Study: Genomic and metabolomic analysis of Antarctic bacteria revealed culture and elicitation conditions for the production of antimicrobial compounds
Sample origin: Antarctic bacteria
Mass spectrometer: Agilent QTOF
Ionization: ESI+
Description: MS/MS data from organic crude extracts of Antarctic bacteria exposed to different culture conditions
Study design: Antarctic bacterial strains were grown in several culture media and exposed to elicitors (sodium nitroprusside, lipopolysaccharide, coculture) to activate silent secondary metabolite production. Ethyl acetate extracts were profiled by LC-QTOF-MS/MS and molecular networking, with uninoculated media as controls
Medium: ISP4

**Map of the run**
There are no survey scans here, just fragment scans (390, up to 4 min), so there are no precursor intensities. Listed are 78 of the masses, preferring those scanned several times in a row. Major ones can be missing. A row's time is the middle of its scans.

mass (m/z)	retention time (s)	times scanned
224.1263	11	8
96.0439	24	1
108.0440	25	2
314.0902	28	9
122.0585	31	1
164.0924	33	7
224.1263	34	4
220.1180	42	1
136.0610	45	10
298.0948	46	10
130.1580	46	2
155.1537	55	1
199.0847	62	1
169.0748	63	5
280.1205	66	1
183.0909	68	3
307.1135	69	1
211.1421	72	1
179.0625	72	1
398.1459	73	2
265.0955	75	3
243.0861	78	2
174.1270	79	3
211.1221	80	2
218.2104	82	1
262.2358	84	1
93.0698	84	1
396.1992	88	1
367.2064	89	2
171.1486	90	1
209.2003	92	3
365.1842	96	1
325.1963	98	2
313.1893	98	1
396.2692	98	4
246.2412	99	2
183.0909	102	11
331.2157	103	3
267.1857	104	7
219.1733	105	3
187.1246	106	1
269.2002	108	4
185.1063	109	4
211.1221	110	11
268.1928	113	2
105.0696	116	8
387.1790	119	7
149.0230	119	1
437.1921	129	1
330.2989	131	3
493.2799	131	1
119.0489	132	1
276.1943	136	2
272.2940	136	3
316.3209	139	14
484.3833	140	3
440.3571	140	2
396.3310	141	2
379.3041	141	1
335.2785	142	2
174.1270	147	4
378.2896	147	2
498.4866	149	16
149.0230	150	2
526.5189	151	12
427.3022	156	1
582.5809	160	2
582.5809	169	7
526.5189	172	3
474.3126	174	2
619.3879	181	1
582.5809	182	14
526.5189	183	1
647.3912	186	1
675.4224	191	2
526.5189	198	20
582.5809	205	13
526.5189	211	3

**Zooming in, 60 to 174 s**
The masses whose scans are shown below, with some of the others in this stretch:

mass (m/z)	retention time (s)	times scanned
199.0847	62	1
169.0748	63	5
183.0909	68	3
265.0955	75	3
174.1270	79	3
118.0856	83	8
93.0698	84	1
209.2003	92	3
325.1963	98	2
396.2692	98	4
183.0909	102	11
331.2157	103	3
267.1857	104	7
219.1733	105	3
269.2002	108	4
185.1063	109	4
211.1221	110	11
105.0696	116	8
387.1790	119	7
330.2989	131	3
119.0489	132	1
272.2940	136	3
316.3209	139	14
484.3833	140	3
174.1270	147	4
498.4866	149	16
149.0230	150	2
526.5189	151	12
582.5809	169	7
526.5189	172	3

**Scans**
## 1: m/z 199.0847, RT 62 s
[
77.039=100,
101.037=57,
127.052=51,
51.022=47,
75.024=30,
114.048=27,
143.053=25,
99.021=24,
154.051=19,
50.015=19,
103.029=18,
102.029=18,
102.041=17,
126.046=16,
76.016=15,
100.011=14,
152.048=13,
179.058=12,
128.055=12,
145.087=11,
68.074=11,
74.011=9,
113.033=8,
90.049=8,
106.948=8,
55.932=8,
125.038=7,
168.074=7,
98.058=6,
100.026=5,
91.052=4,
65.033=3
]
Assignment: Likely formula C12H10N2O ([M+H]+, ion C12H11N2O+). Estimated probability 0.92.
Annotated peaks:
- 51.022: C4H3+ (loss of C8H8N2O)
- 77.039: C6H5+ (loss of C6H6N2O)
- 101.037: C8H5+ (loss of C4H6N2O)
- 152.048: C11H6N+ (loss of CH5NO)

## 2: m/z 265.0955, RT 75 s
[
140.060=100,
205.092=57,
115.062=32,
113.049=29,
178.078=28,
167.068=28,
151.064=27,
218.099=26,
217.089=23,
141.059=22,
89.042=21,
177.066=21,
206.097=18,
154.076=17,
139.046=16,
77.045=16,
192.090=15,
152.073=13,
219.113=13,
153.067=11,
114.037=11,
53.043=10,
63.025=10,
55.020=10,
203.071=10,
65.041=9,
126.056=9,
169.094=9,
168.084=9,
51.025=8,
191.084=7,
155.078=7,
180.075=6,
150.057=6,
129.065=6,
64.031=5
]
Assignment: Composition C16H13N2O2+; not identified further. This scan alone may not settle the call.

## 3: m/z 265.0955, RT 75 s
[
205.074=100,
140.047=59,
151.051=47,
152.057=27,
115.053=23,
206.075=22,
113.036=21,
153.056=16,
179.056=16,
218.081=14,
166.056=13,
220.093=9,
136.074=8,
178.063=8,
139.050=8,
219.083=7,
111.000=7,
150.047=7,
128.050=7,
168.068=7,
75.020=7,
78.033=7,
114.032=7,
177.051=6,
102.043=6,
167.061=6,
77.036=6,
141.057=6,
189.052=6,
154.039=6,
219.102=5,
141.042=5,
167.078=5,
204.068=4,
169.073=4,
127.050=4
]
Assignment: Likely formula C16H12N2O2 ([M+H]+, ion C16H13N2O2+). Estimated probability 0.94.
Structure candidates for C16H12N2O2 [M+H]+, most likely first:
- Perlolyrine, OCc1ccc(-c2nccc3c2[nH]c2ccccc23)o1, p=21%
- 2-(1H-indolizino[8,7-b]indol-2-yl)acetic acid, O=C(O)CC1=Cn2ccc3c4ccccc4nc-3c2C1, p=7%
- [2-(9H-pyrido[3,4-b]indol-1-yl)furan-3-yl]methanol, OCc1ccoc1-c1nccc2c1[nH]c1ccccc12, p=3%
- not listed, p=69%
Annotated peaks:
- 78.033: C5H4N+ (loss of C11H9NO2)
- 113.036: C4H5N2O2+ (loss of C12H8)
- 115.053: C9H7+ (loss of C7H6N2O2)
- 127.050: C5H7N2O2+ (loss of C11H6)
- 128.050: C9H6N+ (loss of C7H7NO2)
- 139.050: C6H7N2O2+ (loss of C10H6)
- 151.051: C7H7N2O2+ (loss of C9H6)
- 178.063: C13H8N+ (loss of C3H5NO2)
- 205.074: C14H9N2+ (loss of C2H4O2)

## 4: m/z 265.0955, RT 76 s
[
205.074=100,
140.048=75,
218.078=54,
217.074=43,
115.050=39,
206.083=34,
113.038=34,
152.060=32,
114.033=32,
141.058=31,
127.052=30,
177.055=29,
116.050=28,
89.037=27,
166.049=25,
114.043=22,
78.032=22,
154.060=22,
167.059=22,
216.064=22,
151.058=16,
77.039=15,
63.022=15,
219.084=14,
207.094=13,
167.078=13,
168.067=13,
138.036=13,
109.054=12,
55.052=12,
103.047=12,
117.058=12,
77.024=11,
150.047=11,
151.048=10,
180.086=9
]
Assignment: Tentative composition C16H13N2O2+. Estimated probability 0.55.
Structure candidates for C16H12N2O2 [M+H]+, most likely first:
- Perlolyrine, OCc1ccc(-c2nccc3c2[nH]c2ccccc23)o1, p=47%
- not listed, p=53%
Annotated peaks:
- 63.022: C5H3+
- 77.039: C6H5+ (loss of C10H8N2O2)
- 78.032: C5H4N+ (loss of C11H9NO2)
- 113.038: C9H5+ (loss of C7H8N2O2)
- 115.050: C4H7N2O2+ (loss of C12H6)
- 116.050: C8H6N+ (loss of C8H7NO2)
- 127.052: C10H7+ (loss of C6H6N2O2)
- 140.048: C10H6N+ (loss of C6H7NO2)
- 151.048: C7H7N2O2+ (loss of C9H6)
- 167.059: C11H7N2+ (loss of C5H6O2)
- 205.074: C14H9N2+ (loss of C2H4O2)
- 217.074: C15H9N2+ (loss of CH4O2)

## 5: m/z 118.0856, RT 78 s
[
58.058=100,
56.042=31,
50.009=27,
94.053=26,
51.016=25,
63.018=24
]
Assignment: Composition C5H12NO2+; not identified further. This scan alone may not settle the call. Much of the strong signal is not assigned to this ion.

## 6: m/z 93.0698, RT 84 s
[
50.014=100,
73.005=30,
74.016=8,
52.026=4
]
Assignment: Composition C7H9+; not identified further. Estimated probability 0.92.

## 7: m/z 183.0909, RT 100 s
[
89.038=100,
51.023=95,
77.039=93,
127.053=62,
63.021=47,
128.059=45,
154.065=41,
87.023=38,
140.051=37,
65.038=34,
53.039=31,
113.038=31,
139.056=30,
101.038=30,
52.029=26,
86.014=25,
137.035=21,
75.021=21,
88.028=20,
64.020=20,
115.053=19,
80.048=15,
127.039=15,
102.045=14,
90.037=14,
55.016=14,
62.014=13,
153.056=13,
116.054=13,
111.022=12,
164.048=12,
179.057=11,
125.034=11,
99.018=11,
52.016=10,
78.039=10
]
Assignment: Likely formula C12H10N2 ([M+H]+, ion C12H11N2+). Estimated probability 0.96.
Structure candidates for C12H10N2 [M+H]+, most likely first:
- 5,10-dihydrophenazine, c1ccc2c(c1)Nc1ccccc1N2, p=7%
- 9H-carbazol-3-amine, Nc1ccc2[nH]c3ccccc3c2c1, p=5%
- not listed, p=88%
Annotated peaks:
- 51.023: C4H3+ (loss of C8H8N2)
- 53.039: C4H5+ (loss of C8H6N2)
- 65.038: C5H5+ (loss of C7H6N2)
- 77.039: C6H5+ (loss of C6H6N2)
- 80.048: C5H6N+ (loss of C7H5N)
- 89.038: C7H5+ (loss of C5H6N2)
- 101.038: C8H5+ (loss of C4H6N2)
- 113.038: C9H5+ (loss of C3H6N2)
- 115.053: C9H7+ (loss of C3H4N2)
- 127.053: C10H7+ (loss of C2H4N2)
- 154.065: C11H8N+ (loss of CH3N)

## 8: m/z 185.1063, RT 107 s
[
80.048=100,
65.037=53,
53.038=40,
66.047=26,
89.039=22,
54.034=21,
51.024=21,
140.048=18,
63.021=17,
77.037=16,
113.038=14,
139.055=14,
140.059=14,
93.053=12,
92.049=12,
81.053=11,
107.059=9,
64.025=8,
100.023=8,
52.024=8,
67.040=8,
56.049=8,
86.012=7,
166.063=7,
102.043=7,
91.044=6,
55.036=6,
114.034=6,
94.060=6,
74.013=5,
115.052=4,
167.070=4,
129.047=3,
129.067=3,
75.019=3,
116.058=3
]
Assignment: Likely formula C12H12N2 ([M+H]+, ion C12H13N2+). Estimated probability 0.97.
Annotated peaks:
- 51.024: C4H3+ (loss of C8H10N2)
- 53.038: C4H5+ (loss of C8H8N2)
- 54.034: C3H4N+ (loss of C9H9N)
- 56.049: C3H6N+ (loss of C9H7N)
- 63.021: C5H3+ (loss of C7H10N2)
- 65.037: C5H5+ (loss of C7H8N2)
- 77.037: C6H5+ (loss of C6H8N2)
- 80.048: C5H6N+ (loss of C7H7N)
- 89.039: C7H5+ (loss of C5H8N2)
- 92.049: C6H6N+ (loss of C6H7N)
- 107.059: C6H7N2+ (loss of C6H6)
- 113.038: C9H5+ (loss of C3H8N2)
- 115.052: C9H7+ (loss of C3H6N2)
- 139.055: C11H7+ (loss of CH6N2)
- 140.048: C10H6N+ (loss of C2H7N)

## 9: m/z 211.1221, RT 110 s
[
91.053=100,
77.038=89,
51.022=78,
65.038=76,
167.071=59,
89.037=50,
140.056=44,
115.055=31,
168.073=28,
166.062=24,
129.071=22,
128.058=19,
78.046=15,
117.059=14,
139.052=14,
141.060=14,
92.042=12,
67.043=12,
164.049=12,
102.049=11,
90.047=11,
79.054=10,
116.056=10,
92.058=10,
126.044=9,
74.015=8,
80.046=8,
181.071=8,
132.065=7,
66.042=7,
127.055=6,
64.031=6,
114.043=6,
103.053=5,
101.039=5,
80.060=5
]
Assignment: Likely formula C14H14N2 ([M+H]+, ion C14H15N2+). Estimated probability 0.85.
Structure candidates for C14H14N2 [M+H]+, most likely first:
- N,N-diphenylaziridin-1-amine, c1ccc(N(c2ccccc2)N2CC2)cc1, p=7%
- 2-ethenyl-1,1-diphenylhydrazine, C=CNN(c1ccccc1)c1ccccc1, p=5%
- not listed, p=88%
Annotated peaks:
- 51.022: C4H3+ (loss of C10H12N2)
- 65.038: C5H5+ (loss of C9H10N2)
- 77.038: C6H5+ (loss of C8H10N2)
- 79.054: C6H7+ (loss of C8H8N2)
- 89.037: C7H5+ (loss of C7H10N2)
- 91.053: C7H7+ (loss of C7H8N2)
- 101.039: C8H5+ (loss of C6H10N2)
- 103.053: C8H7+ (loss of C6H8N2)
- 115.055: C9H7+ (loss of C5H8N2)
- 127.055: C10H7+ (loss of C4H8N2)
- 129.071: C10H9+ (loss of C4H6N2)
- 139.052: C11H7+ (loss of C3H8N2)

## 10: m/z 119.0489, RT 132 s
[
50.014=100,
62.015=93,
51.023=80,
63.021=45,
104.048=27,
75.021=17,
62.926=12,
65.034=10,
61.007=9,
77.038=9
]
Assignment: Composition C8H7O+; not identified further. Estimated probability 1.00.
Annotated peaks:
- 51.023: C4H3+ (loss of C4H4O)
- 77.038: C6H5+ (loss of C2H2O)

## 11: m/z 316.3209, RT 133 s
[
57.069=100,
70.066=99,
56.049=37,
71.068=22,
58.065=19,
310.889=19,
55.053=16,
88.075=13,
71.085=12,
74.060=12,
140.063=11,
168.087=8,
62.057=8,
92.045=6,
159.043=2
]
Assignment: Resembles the [M+H]+ spectrum of 2,2'-(Tetradecylimino)diethanol (CCCCCCCCCCCCCCN(CCO)CCO, m/z 302.3054); the precursor differs by +CH2. That gives C19H41NO2 ([M+H]+). The scaffold is a hypothesis.
Annotated peaks:
- 55.053: C4H7+
- 56.049: C3H6N+
- 57.069: C4H9+
- 58.065: C3H8N+
- 70.066: C4H8N+
- 71.085: C5H11+
- 74.060: C3H8NO+
- 88.075: C4H10NO+

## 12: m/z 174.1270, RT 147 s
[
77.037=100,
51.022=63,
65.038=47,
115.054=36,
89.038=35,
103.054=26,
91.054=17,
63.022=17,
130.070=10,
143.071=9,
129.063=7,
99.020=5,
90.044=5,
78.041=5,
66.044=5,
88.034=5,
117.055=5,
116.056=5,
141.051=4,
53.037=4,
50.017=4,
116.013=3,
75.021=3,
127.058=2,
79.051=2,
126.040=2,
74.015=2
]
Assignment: Composition C12H16N+; not identified further. Estimated probability 1.00.
Annotated peaks:
- 51.022: C4H3+ (loss of C8H13N)
- 53.037: C4H5+ (loss of C8H11N)
- 63.022: C5H3+ (loss of C7H13N)
- 65.038: C5H5+ (loss of C7H11N)
- 77.037: C6H5+ (loss of C6H11N)
- 89.038: C7H5+ (loss of C5H11N)
- 91.054: C7H7+ (loss of C5H9N)
- 103.054: C8H7+ (loss of C4H9N)
- 115.054: C9H7+ (loss of C3H9N)

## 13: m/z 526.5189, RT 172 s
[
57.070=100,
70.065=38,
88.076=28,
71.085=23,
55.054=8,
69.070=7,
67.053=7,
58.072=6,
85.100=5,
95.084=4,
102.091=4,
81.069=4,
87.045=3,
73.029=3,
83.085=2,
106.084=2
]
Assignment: Composition C33H68NO3+; not identified further. Estimated probability 0.96.
Annotated peaks:
- 55.054: C4H7+
- 57.070: C4H9+
- 67.053: C5H7+
- 69.070: C5H9+
- 71.085: C5H11+
- 85.100: C6H13+
- 95.084: C7H11+

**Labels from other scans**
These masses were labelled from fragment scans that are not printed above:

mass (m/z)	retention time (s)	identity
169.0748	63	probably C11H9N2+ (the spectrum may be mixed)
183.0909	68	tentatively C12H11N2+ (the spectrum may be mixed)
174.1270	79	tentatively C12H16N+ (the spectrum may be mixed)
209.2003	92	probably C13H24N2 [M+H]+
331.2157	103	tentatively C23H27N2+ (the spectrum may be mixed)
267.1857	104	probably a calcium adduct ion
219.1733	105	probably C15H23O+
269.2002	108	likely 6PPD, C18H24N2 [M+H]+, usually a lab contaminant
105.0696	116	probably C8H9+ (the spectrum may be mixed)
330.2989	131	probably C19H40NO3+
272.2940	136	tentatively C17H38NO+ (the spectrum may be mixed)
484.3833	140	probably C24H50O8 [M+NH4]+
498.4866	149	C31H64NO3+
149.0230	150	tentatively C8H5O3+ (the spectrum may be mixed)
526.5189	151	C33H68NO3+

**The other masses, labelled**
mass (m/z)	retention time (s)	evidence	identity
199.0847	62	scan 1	probably C12H10N2O [M+H]+
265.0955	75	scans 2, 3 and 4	probably C16H12N2O2 [M+H]+
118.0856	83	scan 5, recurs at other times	probably C5H12NO2+ (the spectrum may be mixed) (perhaps background, or a peak's tail)
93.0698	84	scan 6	C7H9+
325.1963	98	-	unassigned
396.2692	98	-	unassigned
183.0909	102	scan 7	probably C12H10N2 [M+H]+
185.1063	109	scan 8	probably C12H12N2 [M+H]+
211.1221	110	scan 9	probably C14H14N2 [M+H]+
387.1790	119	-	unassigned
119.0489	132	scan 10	C8H7O+
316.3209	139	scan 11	probably C19H41NO2 [M+H]+
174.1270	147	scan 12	C12H16N+
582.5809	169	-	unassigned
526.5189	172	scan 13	C33H68NO3+